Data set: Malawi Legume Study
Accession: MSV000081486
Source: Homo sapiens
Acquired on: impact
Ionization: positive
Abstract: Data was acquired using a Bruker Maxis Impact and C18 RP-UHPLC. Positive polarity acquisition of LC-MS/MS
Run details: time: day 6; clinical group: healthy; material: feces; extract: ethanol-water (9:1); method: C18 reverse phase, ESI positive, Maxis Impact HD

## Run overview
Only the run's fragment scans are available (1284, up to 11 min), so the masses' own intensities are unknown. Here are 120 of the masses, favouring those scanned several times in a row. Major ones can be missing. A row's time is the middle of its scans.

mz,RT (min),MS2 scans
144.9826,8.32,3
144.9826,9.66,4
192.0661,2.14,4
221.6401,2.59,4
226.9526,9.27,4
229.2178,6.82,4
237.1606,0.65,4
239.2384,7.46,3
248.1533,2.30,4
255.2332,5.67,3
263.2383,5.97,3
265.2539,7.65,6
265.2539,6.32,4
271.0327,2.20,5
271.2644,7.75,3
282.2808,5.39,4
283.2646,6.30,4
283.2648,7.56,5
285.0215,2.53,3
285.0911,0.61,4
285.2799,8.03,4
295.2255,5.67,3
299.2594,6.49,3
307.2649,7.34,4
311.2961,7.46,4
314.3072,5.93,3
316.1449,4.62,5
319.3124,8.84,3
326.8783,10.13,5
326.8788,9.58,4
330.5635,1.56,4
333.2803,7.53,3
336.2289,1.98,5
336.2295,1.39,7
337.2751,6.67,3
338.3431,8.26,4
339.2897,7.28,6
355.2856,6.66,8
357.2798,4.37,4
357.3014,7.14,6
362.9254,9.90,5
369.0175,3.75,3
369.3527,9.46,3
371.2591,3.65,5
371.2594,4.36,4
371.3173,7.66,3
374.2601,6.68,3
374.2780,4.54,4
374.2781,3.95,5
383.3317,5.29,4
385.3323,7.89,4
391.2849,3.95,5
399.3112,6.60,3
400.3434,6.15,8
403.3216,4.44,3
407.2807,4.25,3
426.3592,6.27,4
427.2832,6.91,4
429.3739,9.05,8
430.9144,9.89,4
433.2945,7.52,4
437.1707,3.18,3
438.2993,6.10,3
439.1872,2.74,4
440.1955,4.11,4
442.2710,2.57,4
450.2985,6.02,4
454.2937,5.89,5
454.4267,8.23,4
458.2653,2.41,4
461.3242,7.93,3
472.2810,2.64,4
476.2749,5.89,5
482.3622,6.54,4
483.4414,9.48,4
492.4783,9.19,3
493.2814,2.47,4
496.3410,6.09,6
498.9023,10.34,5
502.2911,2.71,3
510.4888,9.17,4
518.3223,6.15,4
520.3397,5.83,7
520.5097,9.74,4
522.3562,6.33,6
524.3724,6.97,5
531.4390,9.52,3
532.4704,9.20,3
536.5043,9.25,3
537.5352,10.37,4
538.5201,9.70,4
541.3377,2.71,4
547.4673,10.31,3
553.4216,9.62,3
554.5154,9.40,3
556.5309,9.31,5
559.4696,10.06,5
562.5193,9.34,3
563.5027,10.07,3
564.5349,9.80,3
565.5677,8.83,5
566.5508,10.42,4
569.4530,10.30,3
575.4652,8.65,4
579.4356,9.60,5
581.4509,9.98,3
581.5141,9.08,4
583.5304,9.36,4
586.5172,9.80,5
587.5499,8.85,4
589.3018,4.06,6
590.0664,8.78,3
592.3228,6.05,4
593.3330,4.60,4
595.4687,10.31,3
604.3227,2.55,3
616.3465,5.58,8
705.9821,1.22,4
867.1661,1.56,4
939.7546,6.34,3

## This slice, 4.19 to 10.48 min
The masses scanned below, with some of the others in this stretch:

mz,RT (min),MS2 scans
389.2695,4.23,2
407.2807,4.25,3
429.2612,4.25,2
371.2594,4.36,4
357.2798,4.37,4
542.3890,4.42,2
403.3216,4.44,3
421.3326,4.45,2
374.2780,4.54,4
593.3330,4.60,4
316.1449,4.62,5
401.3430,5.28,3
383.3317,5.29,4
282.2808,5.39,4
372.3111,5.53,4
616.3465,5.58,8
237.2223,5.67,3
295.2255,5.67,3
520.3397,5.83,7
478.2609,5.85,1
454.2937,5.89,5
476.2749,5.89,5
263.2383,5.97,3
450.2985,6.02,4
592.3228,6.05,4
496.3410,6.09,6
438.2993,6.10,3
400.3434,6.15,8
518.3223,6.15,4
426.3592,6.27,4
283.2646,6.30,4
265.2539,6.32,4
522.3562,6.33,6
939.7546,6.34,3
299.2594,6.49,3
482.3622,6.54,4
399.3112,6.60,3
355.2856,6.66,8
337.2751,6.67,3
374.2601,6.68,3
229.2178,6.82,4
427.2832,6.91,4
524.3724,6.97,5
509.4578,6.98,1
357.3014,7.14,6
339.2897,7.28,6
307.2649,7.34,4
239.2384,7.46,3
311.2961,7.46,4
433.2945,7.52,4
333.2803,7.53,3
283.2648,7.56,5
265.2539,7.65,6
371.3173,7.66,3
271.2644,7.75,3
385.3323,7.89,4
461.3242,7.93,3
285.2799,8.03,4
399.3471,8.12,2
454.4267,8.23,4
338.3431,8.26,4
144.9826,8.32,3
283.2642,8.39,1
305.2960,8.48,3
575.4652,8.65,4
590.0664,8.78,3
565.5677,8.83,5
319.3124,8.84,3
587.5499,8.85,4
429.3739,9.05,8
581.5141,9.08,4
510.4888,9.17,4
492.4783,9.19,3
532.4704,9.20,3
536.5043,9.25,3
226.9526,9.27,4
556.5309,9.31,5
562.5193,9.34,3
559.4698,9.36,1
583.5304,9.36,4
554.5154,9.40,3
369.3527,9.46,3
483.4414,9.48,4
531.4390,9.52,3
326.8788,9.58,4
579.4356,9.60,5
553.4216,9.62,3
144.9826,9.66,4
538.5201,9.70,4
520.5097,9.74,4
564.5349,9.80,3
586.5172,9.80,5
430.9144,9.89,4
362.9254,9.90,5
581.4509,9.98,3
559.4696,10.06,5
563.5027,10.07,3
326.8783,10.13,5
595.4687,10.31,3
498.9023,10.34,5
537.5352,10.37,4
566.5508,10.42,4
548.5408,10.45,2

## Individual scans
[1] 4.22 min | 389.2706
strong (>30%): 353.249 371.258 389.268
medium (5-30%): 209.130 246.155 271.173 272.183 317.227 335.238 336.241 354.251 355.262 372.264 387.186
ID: [M+H-H2O]+ of C24H38O5; best candidate, uncertain: 7-Ketodeoxycholic acid, CC(CCC(=O)O)C1CCC2C3C(=O)CC4CC(O)CCC4(C)C3CC(O)C12C. (p = 0.67). Likely class: Steroids and steroid derivatives.
Assigned peaks:
- 389.268 C24H37O4+ precursor
- 371.258 C24H35O3+
- 353.249 C24H33O2+
- 335.238 C24H31O+
- 317.227 C24H29+
Candidates, with the chance of each:
- 7-Ketodeoxycholic acid, CC(CCC(=O)O)C1CCC2C3C(=O)CC4CC(O)CCC4(C)C3CC(O)C12C as [M+H-H2O]+, p=67%
- CC(CCC(=O)O)C1CCC2C3=CCC4CC(O)CCC4(C)C3=CC(O)C21C as [M+H]+, p=4%
- something else, p=29%

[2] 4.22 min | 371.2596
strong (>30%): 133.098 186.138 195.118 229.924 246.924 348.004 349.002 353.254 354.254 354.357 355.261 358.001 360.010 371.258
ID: Composition C24H35O3+; not identified further. A better scan would help confirm this. Some main peaks are unassigned, so the spectrum may be mixed.

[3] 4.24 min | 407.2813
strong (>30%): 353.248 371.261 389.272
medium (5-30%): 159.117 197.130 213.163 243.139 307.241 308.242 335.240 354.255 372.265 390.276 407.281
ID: Elutes with scan 1, and together they fit one molecule, C24H38O5, as [M+H-H2O]+ there and [M+H]+ here. From this scan alone: [M+H]+ of C24H38O5; best candidate, uncertain: 3-alpha-7-beta-12-keto, CC(CCC(=O)O)C1CCC2C3C(O)CC4CC(O)CCC4(C)C3CC(=O)C12C. (p = 0.55). Likely class: Steroids and steroid derivatives.
Assigned peaks:
- 407.281 C24H39O5+ precursor
- 389.272 C24H37O4+
- 371.261 C24H35O3+
- 354.255 C24H34O2+•
- 353.248 C24H33O2+
- 307.241 C23H31+
- 213.163 C16H21+
- 159.117 C12H15+
Candidates for C24H38O5 [M+H]+, with the chance of each:
- 3-alpha-7-beta-12-keto, CC(CCC(=O)O)C1CCC2C3C(O)CC4CC(O)CCC4(C)C3CC(=O)C12C, p=55%
- 3alpha,12beta-Dihydroxy-11-oxo-5beta-cholan-24-oic Acid, CC(CCC(=O)O)C1CCC2C3CCC4CC(O)CCC4(C)C3C(=O)C(O)C12C, p=5%
- CC(CCC(=O)O)C1CC(=O)C2C3CCC4CC(O)CCC4(C)C3CC(O)C12C, p=4%
- something else, p=36%

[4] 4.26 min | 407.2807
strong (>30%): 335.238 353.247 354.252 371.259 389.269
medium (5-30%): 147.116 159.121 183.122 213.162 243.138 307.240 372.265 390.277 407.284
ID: Appears at about the same time as scan 1, and the two masses fit one molecule, C24H38O5, as [M+H-H2O]+ there and [M+H]+ here. Going by this scan only: [M+H]+ of C24H38O5; best candidate, uncertain: 3-alpha-7-beta-12-keto, CC(CCC(=O)O)C1CCC2C3C(O)CC4CC(O)CCC4(C)C3CC(=O)C12C. (p = 0.55). Likely class: Steroids and steroid derivatives.
Assigned peaks:
- 407.284 C24H39O5+ precursor
- 390.277 C24H38O4+•
- 389.269 C24H37O4+
- 372.265 C24H36O3+•
- 371.259 C24H35O3+
- 353.247 C24H33O2+
- 335.238 C24H31O+
- 147.116 C11H15+
Candidates for C24H38O5 [M+H]+, with the chance of each:
- 3-alpha-7-beta-12-keto, CC(CCC(=O)O)C1CCC2C3C(O)CC4CC(O)CCC4(C)C3CC(=O)C12C, p=55%
- 3alpha,12beta-Dihydroxy-11-oxo-5beta-cholan-24-oic Acid, CC(CCC(=O)O)C1CCC2C3CCC4CC(O)CCC4(C)C3C(=O)C(O)C12C, p=5%
- CC(CCC(=O)O)C1CC(=O)C2C3CCC4CC(O)CCC4(C)C3CC(O)C12C, p=4%
- something else, p=36%

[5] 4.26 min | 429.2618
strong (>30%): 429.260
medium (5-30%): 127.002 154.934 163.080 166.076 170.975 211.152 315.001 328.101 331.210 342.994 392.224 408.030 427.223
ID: Tentative composition C24H38NaO5+. A better scan would help confirm this.

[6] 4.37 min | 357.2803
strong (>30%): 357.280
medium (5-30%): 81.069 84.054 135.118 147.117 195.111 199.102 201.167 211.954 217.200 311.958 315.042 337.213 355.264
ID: Tentative composition C24H37O2+.

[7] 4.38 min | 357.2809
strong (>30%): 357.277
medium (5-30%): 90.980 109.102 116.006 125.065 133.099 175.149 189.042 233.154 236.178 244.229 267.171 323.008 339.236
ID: Composition C24H37O2+; not identified further. A better scan would help confirm this.

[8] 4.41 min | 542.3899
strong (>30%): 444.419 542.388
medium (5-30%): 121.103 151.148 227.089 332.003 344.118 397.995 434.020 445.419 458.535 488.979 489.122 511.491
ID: Tentative composition C30H56NO5S+. A better scan would help confirm this.

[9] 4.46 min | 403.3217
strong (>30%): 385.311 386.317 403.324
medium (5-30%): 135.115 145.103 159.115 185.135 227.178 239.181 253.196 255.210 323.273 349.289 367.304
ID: [M+H-2H2O]+ of C26H46O5; a weak lead is CC(CCC(O)CCO)C1CCC2C3C(O)CC4CC(O)CCC4(C)C3CC(O)C12C or something close to it. (p = 0.63). Likely class: Steroids and steroid derivatives.
Assigned peaks:
- 403.324 C26H43O3+ precursor
- 386.317 C26H42O2+•
- 385.311 C26H41O2+
- 349.289 C26H37+
- 323.273 C24H35+
- 255.210 C19H27+

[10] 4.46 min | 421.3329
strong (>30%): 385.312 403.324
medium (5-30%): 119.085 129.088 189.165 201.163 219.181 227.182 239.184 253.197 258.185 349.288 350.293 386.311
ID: Comes out with scan 9, and the two masses fit one molecule, C26H46O5, as [M+H-2H2O]+ there and [M+H-H2O]+ here. So this ion is probably C26H45O4+.
Assigned peaks:
- 385.312 C26H41O2+
- 349.288 C26H37+
- 189.165 C14H21+
Candidates for C26H44O4 [M+H]+, with the chance of each:
- Obeticholic acid, CCC1C(O)C2C3CCC(C(C)CCC(=O)O)C3(C)CCC2C2(C)CCC(O)CC12, p=36%
- COC(=O)CCC(C)C1CCC2C3C(CCC12C)C1(C)CCC(O)CC1CC3(C)O, p=16%
- CCOC(=O)CCC(C)C1CCC2C3C(O)CC4CC(O)CCC4(C)C3CCC12C, p=13%
- CCC1(O)CC2CC(O)CCC2(C)C2CCC3(C)C(C(C)CCC(=O)O)CCC3C21, p=7%
- something else, p=28%

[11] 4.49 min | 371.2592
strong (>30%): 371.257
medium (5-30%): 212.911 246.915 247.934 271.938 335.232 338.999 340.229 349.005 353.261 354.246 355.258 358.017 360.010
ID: Composition C24H35O3+; not identified further. A better scan would help confirm this. Some main peaks are unassigned, so the spectrum may be mixed.

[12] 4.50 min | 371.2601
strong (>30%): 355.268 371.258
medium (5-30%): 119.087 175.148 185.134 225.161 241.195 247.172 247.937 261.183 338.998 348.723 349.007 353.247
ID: Tentative composition C24H35O3+.

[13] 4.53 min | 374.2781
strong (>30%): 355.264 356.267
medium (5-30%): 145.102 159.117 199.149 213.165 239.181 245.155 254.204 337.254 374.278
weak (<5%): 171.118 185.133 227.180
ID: Fragments with one fitting formula: 159.117 C12H15+, 145.102 C11H13+. No confident formula. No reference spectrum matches.

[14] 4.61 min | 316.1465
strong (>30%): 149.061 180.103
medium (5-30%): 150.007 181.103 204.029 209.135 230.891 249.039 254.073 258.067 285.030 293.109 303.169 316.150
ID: Tentative composition C17H19FN3O2+. (p = 0.53).
Assigned peaks:
- 258.067 C13H9FN3O2+
- 254.073 C14H9FN3O+
- 181.103 C11H14FO+
- 180.103 C10H14NO2+
- 149.061 C9H9O2+

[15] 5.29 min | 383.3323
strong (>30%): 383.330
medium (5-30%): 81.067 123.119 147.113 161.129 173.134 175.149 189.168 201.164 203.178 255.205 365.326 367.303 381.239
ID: Tentative composition C27H43O+.

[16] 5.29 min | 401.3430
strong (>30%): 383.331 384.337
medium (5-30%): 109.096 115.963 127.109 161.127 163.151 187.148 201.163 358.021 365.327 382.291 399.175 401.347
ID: Ion C27H45O2+, likely [M+H]+ of C27H44O2; structure open. (p = 0.73). Likely class: Steroids and steroid derivatives.
Assigned peaks:
- 383.331 C27H43O+
- 201.163 C15H21+
- 187.148 C14H19+
Candidates for C27H44O2 [M+H]+, with the chance of each:
- alfacalcidol, C=C1C(=CC=C2CCCC3(C)C2CCC3C(C)CCCC(C)C)CC(O)CC1O, p=25%
- cholesta-5,7-dien-3beta,25-diol, CC(CCCC(C)(C)O)C1CCC2C3=CC=C4CC(O)CCC4(C)C3CCC21C, p=11%
- 25-epoxycholesterol, CC(CCC1OC1(C)C)C1CCC2C3CC=C4CC(O)CCC4(C)C3CCC12C, p=7%
- something else, p=57%

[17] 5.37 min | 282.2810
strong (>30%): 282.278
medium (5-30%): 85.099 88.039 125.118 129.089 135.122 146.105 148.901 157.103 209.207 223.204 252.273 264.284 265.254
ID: Composition C18H36NO+; not identified further. A better scan would help confirm this.

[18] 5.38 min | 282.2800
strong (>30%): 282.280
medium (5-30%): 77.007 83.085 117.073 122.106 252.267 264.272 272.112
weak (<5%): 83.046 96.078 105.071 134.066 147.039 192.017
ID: Tentative composition C18H36NO+.

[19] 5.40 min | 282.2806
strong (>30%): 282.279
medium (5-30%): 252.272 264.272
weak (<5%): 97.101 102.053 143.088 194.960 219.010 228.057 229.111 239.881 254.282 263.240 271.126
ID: Composition C18H36NO+; not identified further.

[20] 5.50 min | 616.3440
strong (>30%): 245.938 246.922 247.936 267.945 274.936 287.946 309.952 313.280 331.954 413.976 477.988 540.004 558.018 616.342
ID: Tentative composition C27H55NO12P+. A better scan would help confirm this. Some main peaks are unassigned, so the spectrum may be mixed.

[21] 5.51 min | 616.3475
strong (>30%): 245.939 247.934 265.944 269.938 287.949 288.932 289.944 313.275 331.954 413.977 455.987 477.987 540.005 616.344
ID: Tentative composition C27H55NO12P+. A better scan would help confirm this.

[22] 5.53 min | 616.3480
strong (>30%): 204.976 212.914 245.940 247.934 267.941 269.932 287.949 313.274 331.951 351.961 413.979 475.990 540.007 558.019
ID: Tentative composition C27H55NO12P+. A better scan would help confirm this. Some main peaks are unassigned, so the spectrum may be mixed.

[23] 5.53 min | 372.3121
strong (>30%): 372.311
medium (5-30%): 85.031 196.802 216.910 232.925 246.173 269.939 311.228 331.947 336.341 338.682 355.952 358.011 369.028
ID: Composition C21H42NO4+; not identified further. A better scan would help confirm this.

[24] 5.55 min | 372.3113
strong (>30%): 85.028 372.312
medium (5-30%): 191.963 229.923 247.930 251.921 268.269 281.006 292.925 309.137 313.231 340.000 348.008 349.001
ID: Composition C21H42NO4+; not identified further. A better scan would help confirm this.

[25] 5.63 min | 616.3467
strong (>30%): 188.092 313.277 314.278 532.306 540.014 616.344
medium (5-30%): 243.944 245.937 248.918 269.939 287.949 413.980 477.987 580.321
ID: Composition C27H55NO12P+; not identified further. A better scan would help confirm this.

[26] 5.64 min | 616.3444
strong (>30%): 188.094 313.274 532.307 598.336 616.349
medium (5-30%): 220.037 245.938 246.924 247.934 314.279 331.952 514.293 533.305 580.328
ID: Tentative composition C27H55NO12P+. A better scan would help confirm this.

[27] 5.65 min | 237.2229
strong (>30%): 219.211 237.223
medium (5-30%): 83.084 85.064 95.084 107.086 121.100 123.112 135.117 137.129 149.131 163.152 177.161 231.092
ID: Composition C16H29O+; not identified further.

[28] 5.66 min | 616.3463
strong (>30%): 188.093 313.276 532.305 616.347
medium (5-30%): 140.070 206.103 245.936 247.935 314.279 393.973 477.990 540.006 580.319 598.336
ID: Tentative composition C27H55NO12P+. A better scan would help confirm this. (p = 0.78).
Assigned peaks:
- 616.347 C27H55NO12P+ precursor
- 598.336 C27H53NO11P+
- 532.305 C26H47NO8P+
- 313.276 C22H35N+•
- 206.103 C8H16NO5+
- 188.093 C8H14NO4+
- 140.070 C7H10NO2+
Candidates for C27H54NO12P [M+H]+, with the chance of each:
- CCCCCCCCCCCCCCCC(=O)OCC(O)COP(=O)(O)OCCNCC1(O)OCC(O)C(O)C1O, p=10%
- CCCCCCCCCCCCCCCC(=O)OC(CO)COP(=O)(O)OCCNCC1(O)OCC(O)C(O)C1O, p=7%
- something else, p=83%

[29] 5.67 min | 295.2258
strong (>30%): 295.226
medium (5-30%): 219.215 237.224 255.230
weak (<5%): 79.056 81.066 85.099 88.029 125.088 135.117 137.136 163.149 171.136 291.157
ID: Tentative composition C18H31O3+. A better scan would help confirm this.

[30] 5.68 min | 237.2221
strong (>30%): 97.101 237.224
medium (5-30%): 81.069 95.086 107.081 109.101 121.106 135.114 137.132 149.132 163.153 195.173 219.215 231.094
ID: Mass differences fit C3H6 to 195.173. Fragments with one fitting formula: 149.132 C11H17+, 137.132 C10H17+, 109.101 C8H13+, 97.101 C7H13+, 95.086 C7H11+. No confident formula. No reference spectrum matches.

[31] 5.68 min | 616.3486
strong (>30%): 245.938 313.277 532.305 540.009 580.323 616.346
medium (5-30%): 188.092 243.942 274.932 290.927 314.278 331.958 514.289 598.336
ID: Ion C27H55NO12P+, likely [M+H]+ of C27H54NO12P; structure open.

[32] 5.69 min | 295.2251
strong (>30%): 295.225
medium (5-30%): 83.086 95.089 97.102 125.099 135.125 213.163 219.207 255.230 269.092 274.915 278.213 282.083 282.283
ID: Tentative composition C16H32NaO3+. A better scan would help confirm this.

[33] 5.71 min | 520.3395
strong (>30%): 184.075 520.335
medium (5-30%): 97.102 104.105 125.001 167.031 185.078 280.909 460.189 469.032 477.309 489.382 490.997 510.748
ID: Tentative composition C26H51NO7P+. (p = 0.55). Likely class: Glycerophospholipids.
Assigned peaks:
- 520.335 C26H51NO7P+ precursor
- 184.075 C5H15NO4P+
- 125.001 C2H6O4P+
- 97.102 C7H13+

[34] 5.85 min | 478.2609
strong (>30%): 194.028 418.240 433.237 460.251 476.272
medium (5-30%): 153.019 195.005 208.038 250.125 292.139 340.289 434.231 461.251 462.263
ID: Mass differences fit CH3NO to 433.237, C2H4O2 to 418.240. No confident formula. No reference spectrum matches.

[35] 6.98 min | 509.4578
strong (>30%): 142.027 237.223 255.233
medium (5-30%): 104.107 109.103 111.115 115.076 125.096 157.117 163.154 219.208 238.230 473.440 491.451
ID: Composition C32H61O4+; not identified further. (p = 0.97).
Assigned peaks:
- 255.233 C16H31O2+
- 237.223 C16H29O+
- 125.096 C8H13O+
- 115.076 C6H11O2+

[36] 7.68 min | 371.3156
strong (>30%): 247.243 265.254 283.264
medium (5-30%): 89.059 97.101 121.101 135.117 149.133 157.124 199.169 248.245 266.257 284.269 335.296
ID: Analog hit: FA 18:1 | [M+H]+ | delta +88.0524 | +C4H8O2. Ion C22H43O4+, neutral C22H42O4. Treat the relationship as a lead only.
Assigned peaks:
- 335.296 C22H39O2+
- 265.254 C18H33O+
- 199.169 C12H23O2+
- 149.133 C11H17+
- 135.117 C10H15+
- 121.101 C9H13+
- 97.101 C7H13+

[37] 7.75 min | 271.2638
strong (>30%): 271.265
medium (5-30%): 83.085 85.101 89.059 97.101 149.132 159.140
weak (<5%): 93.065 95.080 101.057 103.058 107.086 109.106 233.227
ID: Ion C17H35O2+, likely [M+H]+ of C17H34O2; structure open. (p = 0.92). Likely class: Fatty Acyls.
Assigned peaks:
- 271.265 C17H35O2+ precursor
- 149.132 C11H17+
- 107.086 C8H11+
- 97.101 C7H13+
- 85.101 C6H13+
- 83.085 C6H11+

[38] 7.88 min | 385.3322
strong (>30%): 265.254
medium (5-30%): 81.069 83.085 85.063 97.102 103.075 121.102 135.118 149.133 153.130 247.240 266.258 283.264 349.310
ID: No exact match. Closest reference: MG 18:1 ([M+H]+ 357.2999), shifted by +28.0313 (+C2H4). Likely C23H44O4, observed as [M+H]+. Treat the relationship as a lead only.
Assigned peaks:
- 283.264 C18H35O2+
- 265.254 C18H33O+
- 149.133 C11H17+
- 135.118 C10H15+
- 121.102 C9H13+
- 103.075 C5H11O2+
- 97.102 C7H13+
- 83.085 C6H11+

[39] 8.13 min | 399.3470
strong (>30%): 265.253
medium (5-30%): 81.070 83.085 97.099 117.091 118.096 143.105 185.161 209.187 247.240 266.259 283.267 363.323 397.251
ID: Ion C24H47O4+, likely [M+H]+ of C24H46O4; structure open. (p = 0.93). Likely class: Fatty Acyls.
Assigned peaks:
- 265.253 C18H33O+
- 117.091 C6H13O2+
- 83.085 C6H11+
- 81.070 C6H9+
Candidates for C24H46O4 [M+H]+, with the chance of each:
- 9-hexanoyloxyoctadecanoic acid, CCCCCCCCCC(CCCCCCCC(=O)O)OC(=O)CCCCC, p=13%
- 12-hexanoyloxyoctadecanoic acid, CCCCCCC(CCCCCCCCCCC(=O)O)OC(=O)CCCCC, p=9%
- 2,2-bis(hydroxymethyl)butyl (Z)-octadec-9-enoate, CCCCCCCCC=CCCCCCCCC(=O)OCC(CC)(CO)CO, p=3%
- something else, p=75%

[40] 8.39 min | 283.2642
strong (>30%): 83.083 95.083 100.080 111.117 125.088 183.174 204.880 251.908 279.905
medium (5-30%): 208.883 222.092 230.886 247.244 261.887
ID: Ion C18H35O2+, likely [M+H]+ of C18H34O2; structure open. Some main peaks are unassigned, so the spectrum may be mixed.

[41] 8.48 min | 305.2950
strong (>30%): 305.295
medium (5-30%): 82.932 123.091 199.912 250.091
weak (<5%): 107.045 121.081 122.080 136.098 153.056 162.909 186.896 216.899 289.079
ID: Fragments with one fitting formula: 123.091 C7H11N2+. No confident formula. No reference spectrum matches.

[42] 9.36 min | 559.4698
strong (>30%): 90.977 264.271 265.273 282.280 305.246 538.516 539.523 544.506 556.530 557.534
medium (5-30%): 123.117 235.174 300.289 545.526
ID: Tentative composition C34H64NaO4+. Another ion of the same compound would help confirm this. Some main peaks are unassigned, so the spectrum may be mixed.

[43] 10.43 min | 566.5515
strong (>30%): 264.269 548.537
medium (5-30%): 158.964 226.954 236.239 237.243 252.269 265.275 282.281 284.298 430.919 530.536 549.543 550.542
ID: Lipid: Cer 18:1;O2/18:0 (C36H71NO3, [M+H]+). Double-bond positions are not determined.
Assigned peaks:
- 282.281 C18H36NO+
- 264.269 C18H34N+
- 252.269 C17H34N+
- 236.239 C16H30N+

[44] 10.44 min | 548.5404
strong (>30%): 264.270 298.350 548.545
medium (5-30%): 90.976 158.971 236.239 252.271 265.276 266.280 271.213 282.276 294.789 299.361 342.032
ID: Elutes with scan 43, and the two masses fit one molecule, C36H71NO3, as [M+H]+ there and [M+H-H2O]+ here. The ion is then C36H70NO2+.
Assigned peaks:
- 548.545 C36H70NO2+ precursor
- 264.270 C18H34N+
- 236.239 C16H30N+

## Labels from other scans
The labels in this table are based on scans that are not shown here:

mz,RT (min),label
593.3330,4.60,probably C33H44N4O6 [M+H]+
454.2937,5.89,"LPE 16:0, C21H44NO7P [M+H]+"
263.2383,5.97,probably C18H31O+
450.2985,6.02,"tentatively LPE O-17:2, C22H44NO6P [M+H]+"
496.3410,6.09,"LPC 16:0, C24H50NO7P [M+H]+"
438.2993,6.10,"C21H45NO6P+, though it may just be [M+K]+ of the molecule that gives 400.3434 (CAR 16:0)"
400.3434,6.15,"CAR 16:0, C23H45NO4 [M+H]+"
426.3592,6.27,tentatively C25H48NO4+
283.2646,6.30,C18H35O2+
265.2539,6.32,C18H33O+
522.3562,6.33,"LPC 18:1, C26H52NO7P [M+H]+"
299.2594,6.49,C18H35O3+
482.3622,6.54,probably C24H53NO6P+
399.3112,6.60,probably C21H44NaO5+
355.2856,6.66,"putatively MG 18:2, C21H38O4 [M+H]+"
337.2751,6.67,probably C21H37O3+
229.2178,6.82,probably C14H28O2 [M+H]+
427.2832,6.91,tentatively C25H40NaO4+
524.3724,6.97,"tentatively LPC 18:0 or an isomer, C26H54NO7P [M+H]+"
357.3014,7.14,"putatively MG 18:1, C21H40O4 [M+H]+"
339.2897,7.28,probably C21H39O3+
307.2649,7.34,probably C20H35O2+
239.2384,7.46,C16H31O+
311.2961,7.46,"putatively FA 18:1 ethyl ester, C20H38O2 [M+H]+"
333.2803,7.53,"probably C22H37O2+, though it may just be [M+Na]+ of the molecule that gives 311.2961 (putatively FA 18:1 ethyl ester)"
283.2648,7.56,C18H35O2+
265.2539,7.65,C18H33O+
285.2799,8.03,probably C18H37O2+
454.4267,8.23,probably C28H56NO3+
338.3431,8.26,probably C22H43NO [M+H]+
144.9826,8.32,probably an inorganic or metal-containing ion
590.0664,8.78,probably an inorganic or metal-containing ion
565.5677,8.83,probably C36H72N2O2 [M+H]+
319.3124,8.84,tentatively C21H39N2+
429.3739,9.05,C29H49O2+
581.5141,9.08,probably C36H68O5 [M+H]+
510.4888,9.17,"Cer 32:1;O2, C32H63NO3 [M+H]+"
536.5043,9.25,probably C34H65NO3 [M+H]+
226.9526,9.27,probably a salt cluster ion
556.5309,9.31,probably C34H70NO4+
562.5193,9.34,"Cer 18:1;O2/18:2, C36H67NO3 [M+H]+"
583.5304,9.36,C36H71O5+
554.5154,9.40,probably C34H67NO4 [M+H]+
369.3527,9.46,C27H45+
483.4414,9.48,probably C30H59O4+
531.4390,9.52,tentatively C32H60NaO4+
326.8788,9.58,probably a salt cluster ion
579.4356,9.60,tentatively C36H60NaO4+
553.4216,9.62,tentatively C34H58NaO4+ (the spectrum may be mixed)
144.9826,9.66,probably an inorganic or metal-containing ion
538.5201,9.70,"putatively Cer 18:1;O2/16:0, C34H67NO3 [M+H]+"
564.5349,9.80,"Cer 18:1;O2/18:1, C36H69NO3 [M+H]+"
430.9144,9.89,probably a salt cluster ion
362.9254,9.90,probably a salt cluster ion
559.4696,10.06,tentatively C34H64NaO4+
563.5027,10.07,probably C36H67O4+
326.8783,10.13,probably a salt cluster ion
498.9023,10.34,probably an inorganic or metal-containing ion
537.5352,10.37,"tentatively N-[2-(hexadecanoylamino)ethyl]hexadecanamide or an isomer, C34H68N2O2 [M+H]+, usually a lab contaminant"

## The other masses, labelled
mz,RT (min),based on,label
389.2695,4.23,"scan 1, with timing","tentatively 7-Ketodeoxycholic acid, C24H38O5 [M+H-H2O]+, though it may just be [M+H-H2O]+ of the molecule that gives 407.2807 (tentatively 3-alpha-7-beta-12-keto)"
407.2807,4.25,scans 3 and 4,"tentatively 3-alpha-7-beta-12-keto, C24H38O5 [M+H]+"
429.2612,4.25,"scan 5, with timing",probably [M+Na]+ of the molecule that gives 407.2807 (tentatively 3-alpha-7-beta-12-keto)
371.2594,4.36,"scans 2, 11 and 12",probably C24H35O3+ (the spectrum may be mixed)
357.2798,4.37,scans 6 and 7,tentatively C24H37O2+
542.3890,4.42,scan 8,tentatively C30H56NO5S+
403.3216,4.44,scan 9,"tentatively CC(CCC(O)CCO)C1CCC2C3C(O)CC4CC(O)CCC4(C)C3CC(O)C12C or an isomer, C26H46O5 [M+H-2H2O]+"
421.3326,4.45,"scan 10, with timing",probably [M+H-H2O]+ of the molecule that gives 403.3216 (C26H46O5)
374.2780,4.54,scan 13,unassigned
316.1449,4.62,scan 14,tentatively C17H19FN3O2+
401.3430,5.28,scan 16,probably C27H44O2 [M+H]+
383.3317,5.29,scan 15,tentatively C27H43O+
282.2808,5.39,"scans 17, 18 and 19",probably C18H36NO+
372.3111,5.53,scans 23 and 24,probably C21H42NO4+
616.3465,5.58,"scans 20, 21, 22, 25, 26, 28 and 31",probably C27H54NO12P [M+H]+
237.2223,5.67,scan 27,probably C16H29O+
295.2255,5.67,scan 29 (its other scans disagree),tentatively C18H31O3+
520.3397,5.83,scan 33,tentatively C26H51NO7P+
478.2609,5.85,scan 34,unassigned
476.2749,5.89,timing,probably [M+Na]+ of the molecule that gives 454.2937 (LPE 16:0)
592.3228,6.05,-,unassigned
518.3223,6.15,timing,probably [M+Na]+ of the molecule that gives 496.3410 (LPC 16:0)
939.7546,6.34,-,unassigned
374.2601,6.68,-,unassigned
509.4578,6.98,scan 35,C32H61O4+
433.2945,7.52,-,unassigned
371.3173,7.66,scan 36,probably C22H42O4 [M+H]+
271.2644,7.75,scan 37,probably C17H34O2 [M+H]+
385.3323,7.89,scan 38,probably C23H44O4 [M+H]+
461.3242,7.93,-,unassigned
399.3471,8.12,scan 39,probably C24H46O4 [M+H]+
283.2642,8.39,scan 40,probably C18H34O2 [M+H]+ (the spectrum may be mixed)
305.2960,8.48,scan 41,unassigned
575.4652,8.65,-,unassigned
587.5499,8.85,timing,probably [M+Na]+ of the molecule that gives 565.5677 (C36H72N2O2)
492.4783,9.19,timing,probably [M+H-H2O]+ of the molecule that gives 510.4888 (Cer 32:1;O2)
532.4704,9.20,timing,probably [M+Na]+ of the molecule that gives 510.4888 (Cer 32:1;O2)
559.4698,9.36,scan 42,tentatively C34H64NaO4+ (the spectrum may be mixed)
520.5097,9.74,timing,probably [M+H-H2O]+ of the molecule that gives 538.5201 (putatively Cer 18:1;O2/16:0)
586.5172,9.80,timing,probably [M+Na]+ of the molecule that gives 564.5349 (Cer 18:1;O2/18:1)
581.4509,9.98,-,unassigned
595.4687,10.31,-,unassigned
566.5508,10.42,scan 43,"Cer 18:1;O2/18:0, C36H71NO3 [M+H]+"
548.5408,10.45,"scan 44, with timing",probably [M+H-H2O]+ of the molecule that gives 566.5508 (Cer 18:1;O2/18:0)

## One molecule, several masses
- At 4.25 min, 2 masses probably come from one molecule, tentatively 3-alpha-7-beta-12-keto (C24H38O5): 407.2807 [M+H]+ and 429.2612 [M+Na]+.
- At 4.44 min, 2 masses probably come from one molecule, tentatively CC(CCC(O)CCO)C1CCC2C3C(O)CC4CC(O)CCC4(C)C3CC(O)C12C or an isomer (C26H46O5): 403.3216 [M+H-2H2O]+ and 421.3326 [M+H-H2O]+.
- At 5.89 min, 2 masses probably come from one molecule, LPE 16:0 (C21H44NO7P): 454.2937 [M+H]+ and 476.2749 [M+Na]+.
- At 6.09 min, 2 masses probably come from one molecule, LPC 16:0 (C24H50NO7P): 496.3410 [M+H]+ and 518.3223 [M+Na]+.
- At 8.83 min, 2 masses probably come from one molecule, C36H72N2O2: 565.5677 [M+H]+ and 587.5499 [M+Na]+.
- At 9.17 min, 3 masses probably come from one molecule, Cer 32:1;O2 (C32H63NO3): 510.4888 [M+H]+, 532.4704 [M+Na]+ and 492.4783 [M+H-H2O]+.
- At 9.70 min, 2 masses probably come from one molecule, putatively Cer 18:1;O2/16:0 (C34H67NO3): 538.5201 [M+H]+ and 520.5097 [M+H-H2O]+.
- At 9.80 min, 2 masses probably come from one molecule, Cer 18:1;O2/18:1 (C36H69NO3): 564.5349 [M+H]+ and 586.5172 [M+Na]+.
- At 10.42 min, 2 masses probably come from one molecule, Cer 18:1;O2/18:0 (C36H71NO3): 566.5508 [M+H]+ and 548.5408 [M+H-H2O]+.